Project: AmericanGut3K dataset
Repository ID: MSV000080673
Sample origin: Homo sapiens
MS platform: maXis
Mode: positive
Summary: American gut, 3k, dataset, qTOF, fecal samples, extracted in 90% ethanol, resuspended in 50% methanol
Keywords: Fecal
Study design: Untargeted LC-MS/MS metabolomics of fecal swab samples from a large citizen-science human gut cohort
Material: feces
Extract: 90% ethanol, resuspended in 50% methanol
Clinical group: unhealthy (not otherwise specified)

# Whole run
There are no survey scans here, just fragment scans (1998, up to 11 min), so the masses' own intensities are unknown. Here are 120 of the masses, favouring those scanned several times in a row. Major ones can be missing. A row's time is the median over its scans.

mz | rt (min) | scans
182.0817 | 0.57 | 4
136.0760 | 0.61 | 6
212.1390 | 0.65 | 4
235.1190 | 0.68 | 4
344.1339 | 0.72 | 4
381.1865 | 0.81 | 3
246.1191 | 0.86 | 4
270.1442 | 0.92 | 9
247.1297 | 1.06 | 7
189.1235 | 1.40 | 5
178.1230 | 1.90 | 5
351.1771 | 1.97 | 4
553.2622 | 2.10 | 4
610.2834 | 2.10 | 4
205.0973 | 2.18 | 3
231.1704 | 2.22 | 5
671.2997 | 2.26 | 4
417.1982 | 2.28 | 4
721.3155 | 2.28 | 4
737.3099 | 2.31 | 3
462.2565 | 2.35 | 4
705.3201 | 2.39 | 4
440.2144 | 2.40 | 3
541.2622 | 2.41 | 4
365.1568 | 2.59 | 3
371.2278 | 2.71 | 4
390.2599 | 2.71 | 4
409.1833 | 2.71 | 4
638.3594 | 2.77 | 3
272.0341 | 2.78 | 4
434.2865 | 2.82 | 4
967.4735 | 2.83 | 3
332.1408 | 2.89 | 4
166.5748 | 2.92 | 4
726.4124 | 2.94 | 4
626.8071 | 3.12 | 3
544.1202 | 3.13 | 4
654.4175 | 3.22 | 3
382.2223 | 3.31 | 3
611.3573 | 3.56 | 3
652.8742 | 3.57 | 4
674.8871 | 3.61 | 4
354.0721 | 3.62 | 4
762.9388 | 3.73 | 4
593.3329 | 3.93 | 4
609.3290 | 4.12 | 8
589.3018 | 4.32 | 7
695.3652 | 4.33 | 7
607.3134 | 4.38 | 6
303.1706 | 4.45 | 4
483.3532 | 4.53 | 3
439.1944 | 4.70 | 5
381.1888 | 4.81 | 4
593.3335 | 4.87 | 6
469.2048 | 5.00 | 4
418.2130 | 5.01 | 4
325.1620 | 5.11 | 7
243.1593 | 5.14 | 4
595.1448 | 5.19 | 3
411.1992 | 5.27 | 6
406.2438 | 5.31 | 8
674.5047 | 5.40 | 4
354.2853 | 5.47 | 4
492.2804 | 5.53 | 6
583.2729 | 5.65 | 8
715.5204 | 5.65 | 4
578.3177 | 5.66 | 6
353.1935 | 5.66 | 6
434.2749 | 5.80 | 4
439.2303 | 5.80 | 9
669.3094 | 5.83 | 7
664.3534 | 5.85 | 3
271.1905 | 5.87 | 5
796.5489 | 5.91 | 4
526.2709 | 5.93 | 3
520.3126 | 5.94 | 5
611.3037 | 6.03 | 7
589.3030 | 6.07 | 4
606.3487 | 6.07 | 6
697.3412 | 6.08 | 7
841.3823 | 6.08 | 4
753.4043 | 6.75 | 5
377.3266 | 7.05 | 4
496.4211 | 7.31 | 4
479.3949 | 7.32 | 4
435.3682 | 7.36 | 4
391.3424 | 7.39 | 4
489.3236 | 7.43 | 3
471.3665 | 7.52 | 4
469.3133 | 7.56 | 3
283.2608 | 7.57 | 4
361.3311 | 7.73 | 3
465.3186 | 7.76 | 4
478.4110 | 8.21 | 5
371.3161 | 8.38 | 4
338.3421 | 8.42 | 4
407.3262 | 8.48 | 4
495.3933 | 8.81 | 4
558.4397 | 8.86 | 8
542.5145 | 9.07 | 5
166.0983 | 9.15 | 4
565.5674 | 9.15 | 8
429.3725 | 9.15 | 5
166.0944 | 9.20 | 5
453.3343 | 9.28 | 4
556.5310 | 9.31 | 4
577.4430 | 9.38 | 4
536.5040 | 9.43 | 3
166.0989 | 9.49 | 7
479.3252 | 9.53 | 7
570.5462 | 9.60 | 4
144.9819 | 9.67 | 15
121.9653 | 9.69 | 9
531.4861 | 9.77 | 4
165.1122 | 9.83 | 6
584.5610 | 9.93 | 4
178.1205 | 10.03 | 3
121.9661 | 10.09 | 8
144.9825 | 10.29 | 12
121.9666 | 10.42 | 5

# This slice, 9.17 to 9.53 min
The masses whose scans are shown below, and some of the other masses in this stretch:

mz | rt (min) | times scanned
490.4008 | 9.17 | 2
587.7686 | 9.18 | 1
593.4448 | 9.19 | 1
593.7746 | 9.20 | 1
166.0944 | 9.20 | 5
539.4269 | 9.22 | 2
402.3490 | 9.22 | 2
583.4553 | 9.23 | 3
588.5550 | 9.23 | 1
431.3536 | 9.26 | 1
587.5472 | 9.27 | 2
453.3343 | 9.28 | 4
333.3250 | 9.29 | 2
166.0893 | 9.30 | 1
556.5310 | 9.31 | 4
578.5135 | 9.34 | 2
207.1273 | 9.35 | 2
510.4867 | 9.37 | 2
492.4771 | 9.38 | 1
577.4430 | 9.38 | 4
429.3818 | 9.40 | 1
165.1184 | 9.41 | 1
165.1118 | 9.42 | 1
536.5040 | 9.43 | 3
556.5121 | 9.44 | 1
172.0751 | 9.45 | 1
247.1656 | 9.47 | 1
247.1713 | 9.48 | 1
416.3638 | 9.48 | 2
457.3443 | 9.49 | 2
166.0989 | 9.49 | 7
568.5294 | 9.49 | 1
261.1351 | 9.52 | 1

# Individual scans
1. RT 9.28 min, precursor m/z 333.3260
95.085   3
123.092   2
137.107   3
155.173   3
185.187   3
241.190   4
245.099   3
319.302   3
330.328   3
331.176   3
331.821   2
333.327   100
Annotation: Composition C22H41N2+; not identified further. This scan alone may not settle the call.

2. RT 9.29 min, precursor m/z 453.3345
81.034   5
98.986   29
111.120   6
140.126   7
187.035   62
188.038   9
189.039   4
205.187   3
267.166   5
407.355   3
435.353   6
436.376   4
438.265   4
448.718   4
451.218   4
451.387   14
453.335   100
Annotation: Ion formula probably C30H45O3+. This scan alone may not settle the call. Much of the strong signal is not assigned to this ion.

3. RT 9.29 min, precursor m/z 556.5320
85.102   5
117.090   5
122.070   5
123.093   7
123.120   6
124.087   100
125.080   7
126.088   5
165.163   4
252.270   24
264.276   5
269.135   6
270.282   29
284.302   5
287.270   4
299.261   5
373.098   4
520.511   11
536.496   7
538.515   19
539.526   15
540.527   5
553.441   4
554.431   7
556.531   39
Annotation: Composition C34H70NO4+; not identified further. This scan alone may not settle the call. Much of the strong signal is not assigned to this ion.

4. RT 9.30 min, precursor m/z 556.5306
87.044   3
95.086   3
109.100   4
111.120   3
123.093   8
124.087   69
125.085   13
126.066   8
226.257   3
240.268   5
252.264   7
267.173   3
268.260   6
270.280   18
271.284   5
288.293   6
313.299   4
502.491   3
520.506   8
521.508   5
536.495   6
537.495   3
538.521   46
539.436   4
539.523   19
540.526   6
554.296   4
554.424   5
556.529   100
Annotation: Composition C34H70NO4+; not identified further. This scan alone may not settle the call.

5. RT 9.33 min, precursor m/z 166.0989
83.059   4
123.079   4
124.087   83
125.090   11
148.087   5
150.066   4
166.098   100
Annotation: Likely formula C8H11N3O ([M+H]+, ion C8H12N3O+). Estimated probability 0.81.
Peak formulas, by exact mass: m/z 124.087 C6H10N3+ (loss of C2H2O) | m/z 148.087 C8H10N3+ (loss of H2O) | m/z 150.066 C7H8N3O+ (loss of CH4) | m/z 166.098 C8H12N3O+ (precursor)
Chance of each structure for C8H11N3O [M+H]+: N-(2,4-diaminophenyl)acetamide, CC(=O)Nc1ccc(N)cc1N (6%) | CC(=O)Nc1ccc(C)c(N)n1 (in silico) (5%) | CC(=O)Nc1nc(N)ccc1C (in silico) (4%) | CC(=O)Nc1cc(C)cc(N)n1 (in silico) (4%) | none of these (81%)

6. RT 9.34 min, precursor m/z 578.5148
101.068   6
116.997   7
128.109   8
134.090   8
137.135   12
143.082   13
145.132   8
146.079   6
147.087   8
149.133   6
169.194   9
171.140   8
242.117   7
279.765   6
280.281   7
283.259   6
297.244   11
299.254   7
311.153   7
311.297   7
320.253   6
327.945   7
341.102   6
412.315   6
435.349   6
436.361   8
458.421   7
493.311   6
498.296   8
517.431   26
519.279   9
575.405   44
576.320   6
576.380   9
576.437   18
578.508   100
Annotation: By mass alone: 169.194 C12H25+, 143.082 C6H11N2O2+. Formula: undetermined. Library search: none.

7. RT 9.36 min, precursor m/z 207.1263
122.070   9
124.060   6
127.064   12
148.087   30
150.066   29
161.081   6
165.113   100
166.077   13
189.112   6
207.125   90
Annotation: Likely formula C10H14N4O ([M+H]+, ion C10H15N4O+). Estimated probability 0.80.
Peak formulas, by exact mass: m/z 148.087 C8H10N3+ (loss of C2H5NO) | m/z 150.066 C7H8N3O+ (loss of C3H7N) | m/z 161.081 C8H9N4+ (loss of C2H6O) | m/z 165.113 C8H13N4+ (loss of C2H2O) | m/z 207.125 C10H15N4O+ (precursor)

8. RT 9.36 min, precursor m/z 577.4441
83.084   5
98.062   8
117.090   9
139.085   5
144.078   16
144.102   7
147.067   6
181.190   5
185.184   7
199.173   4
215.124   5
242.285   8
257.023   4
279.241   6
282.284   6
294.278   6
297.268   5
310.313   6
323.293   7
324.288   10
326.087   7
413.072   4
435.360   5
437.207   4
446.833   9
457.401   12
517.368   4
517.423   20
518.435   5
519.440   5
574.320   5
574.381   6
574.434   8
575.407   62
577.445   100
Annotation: Ion formula probably C35H61O6+. This scan alone may not settle the call.

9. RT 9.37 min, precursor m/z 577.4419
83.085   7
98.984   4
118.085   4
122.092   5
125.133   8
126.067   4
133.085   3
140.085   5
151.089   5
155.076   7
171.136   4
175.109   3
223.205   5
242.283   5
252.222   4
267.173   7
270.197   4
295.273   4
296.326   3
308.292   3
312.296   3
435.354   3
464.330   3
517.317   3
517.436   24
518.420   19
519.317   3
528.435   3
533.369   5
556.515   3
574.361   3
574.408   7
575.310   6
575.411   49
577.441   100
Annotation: Ion formula probably C33H62NaO6+. This ion alone may not settle the call.

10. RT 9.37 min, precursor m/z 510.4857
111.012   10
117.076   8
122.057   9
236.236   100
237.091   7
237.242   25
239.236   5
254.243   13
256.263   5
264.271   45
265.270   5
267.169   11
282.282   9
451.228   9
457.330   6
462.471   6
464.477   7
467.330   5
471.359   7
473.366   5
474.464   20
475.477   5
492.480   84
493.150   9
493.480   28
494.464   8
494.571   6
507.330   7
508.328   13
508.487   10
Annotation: A weak lead: Cer 32:1;O2, C32H63NO3, [M+H]+. This scan alone may not settle the call. Estimated probability 0.66.
Peak formulas, by exact mass: m/z 236.236 C16H30N+ | m/z 239.236 C16H31O+ | m/z 256.263 C16H34NO+ | m/z 492.480 C32H62NO2+ (loss of H2O)

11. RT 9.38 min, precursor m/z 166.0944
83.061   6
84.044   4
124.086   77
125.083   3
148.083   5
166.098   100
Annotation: By mass alone: 124.086 C6H10N3+, 84.044 C4H6NO+. Formula: undetermined. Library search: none.

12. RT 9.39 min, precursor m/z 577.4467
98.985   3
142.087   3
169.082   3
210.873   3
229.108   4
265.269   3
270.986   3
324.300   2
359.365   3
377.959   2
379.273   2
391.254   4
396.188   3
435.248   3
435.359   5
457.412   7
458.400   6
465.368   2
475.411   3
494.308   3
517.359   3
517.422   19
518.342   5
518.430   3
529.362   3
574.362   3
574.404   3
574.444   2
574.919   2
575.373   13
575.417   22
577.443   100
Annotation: Ion formula probably C35H61O6+.

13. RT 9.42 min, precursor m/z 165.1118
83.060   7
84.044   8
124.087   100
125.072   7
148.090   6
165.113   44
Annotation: By mass alone: 124.087 C6H10N3+, 83.060 C4H7N2+. Formula: undetermined. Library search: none.

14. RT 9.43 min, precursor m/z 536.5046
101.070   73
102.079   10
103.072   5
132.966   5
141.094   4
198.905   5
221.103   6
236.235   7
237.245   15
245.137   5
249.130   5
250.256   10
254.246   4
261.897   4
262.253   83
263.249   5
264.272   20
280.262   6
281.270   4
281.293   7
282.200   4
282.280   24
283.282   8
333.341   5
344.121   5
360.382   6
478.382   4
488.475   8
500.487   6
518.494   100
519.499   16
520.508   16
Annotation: Likely formula C34H65NO3 ([M+H]+, ion C34H66NO3+). Estimated probability 0.98. Likely class: Sphingolipids.
Peak formulas, by exact mass: m/z 262.253 C18H32N+ | m/z 282.280 C18H36NO+ | m/z 518.494 C34H64NO2+ (loss of H2O)

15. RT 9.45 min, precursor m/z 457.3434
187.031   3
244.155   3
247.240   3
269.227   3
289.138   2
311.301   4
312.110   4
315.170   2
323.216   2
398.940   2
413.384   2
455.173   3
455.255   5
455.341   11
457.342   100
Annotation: Ion formula probably C28H45N2O3+. This scan alone may not settle the call.

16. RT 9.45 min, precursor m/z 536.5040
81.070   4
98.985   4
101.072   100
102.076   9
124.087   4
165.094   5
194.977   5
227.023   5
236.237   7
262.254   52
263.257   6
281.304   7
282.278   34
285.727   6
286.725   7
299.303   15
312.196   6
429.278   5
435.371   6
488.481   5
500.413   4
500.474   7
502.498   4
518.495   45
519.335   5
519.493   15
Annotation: Composition C34H66NO3+; not identified further. Estimated probability 0.98. Likely class: Sphingolipids.
Peak formulas, by exact mass: m/z 81.070 C6H9+ | m/z 236.237 C16H30N+ | m/z 262.254 C18H32N+ | m/z 282.278 C18H36NO+ | m/z 488.481 C33H62NO+ (loss of CH4O2) | m/z 518.495 C34H64NO2+ (loss of H2O)

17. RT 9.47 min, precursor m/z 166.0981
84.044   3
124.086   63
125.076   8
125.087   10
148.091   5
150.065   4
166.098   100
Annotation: Ion formula probably C8H12N3O+. This scan alone may not settle the call. Estimated probability 0.74.
Peak formulas, by exact mass: m/z 84.044 C4H6NO+ (loss of C4H6N2) | m/z 124.086 C6H10N3+ (loss of C2H2O) | m/z 150.065 C7H8N3O+ (loss of CH4) | m/z 166.098 C8H12N3O+ (precursor)
Chance of each structure for C8H11N3O [M+H]+: N-(2,5-dimethylpyrimidin-4-yl)acetamide, CC(=O)Nc1nc(C)ncc1C (in silico) (5%) | N-(2,6-dimethylpyrimidin-4-yl)acetamide, CC(=O)Nc1cc(C)nc(C)n1 (in silico) (4%) | N-(4,6-dimethylpyrimidin-2-yl)acetamide, CC(=O)Nc1nc(C)cc(C)n1 (4%) | none of these (87%)

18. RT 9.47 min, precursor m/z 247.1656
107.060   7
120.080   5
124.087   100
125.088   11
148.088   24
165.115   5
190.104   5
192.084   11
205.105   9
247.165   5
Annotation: Ion formula probably C12H19N6+. This scan alone may not settle the call. Estimated probability 0.76.
Peak formulas, by exact mass: m/z 107.060 C6H7N2+ | m/z 120.080 C8H10N+ | m/z 124.087 C6H10N3+ | m/z 247.165 C12H19N6+ (precursor)

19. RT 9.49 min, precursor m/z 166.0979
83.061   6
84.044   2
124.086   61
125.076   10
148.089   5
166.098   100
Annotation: Likely formula C8H11N3O ([M+H]+, ion C8H12N3O+). This scan alone may not settle the call. Estimated probability 0.88.
Peak formulas, by exact mass: m/z 83.061 C4H7N2+ (loss of C4H5NO) | m/z 84.044 C4H6NO+ (loss of C4H6N2) | m/z 124.086 C6H10N3+ (loss of C2H2O) | m/z 166.098 C8H12N3O+ (precursor)

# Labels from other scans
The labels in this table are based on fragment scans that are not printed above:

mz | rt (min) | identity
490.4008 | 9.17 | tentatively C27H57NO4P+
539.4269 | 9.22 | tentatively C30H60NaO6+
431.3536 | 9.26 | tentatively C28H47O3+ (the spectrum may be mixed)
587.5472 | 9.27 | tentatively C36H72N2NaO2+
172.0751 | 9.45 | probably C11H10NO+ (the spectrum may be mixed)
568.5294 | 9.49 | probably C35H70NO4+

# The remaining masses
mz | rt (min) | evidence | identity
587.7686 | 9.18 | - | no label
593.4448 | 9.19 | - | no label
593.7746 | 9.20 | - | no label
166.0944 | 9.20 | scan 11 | no label
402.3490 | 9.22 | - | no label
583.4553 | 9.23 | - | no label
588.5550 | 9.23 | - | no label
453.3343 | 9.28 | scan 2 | tentatively C30H45O3+ (the spectrum may be mixed)
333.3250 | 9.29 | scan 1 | probably C22H41N2+
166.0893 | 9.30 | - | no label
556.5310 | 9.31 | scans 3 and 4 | probably C34H70NO4+ (the spectrum may be mixed)
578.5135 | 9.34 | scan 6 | no label
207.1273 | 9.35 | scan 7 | probably C10H14N4O [M+H]+
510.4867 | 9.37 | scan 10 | tentatively Cer 32:1;O2, C32H63NO3 [M+H]+
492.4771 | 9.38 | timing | probably [M+H-H2O]+ of the molecule that gives 510.4867 (tentatively Cer 32:1;O2)
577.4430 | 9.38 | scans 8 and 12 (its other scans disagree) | tentatively C35H61O6+
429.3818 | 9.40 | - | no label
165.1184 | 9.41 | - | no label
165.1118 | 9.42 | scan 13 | no label
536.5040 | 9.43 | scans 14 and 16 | probably C34H65NO3 [M+H]+
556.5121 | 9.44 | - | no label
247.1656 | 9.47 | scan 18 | tentatively C12H19N6+
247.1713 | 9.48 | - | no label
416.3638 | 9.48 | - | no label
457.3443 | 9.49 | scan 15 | tentatively C28H45N2O3+
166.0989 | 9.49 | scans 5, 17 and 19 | probably C8H11N3O [M+H]+
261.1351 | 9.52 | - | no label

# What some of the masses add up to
- At 9.37 min, 2 masses probably come from one molecule, tentatively Cer 32:1;O2 (C32H63NO3): 510.4867 [M+H]+ and 492.4771 [M+H-H2O]+.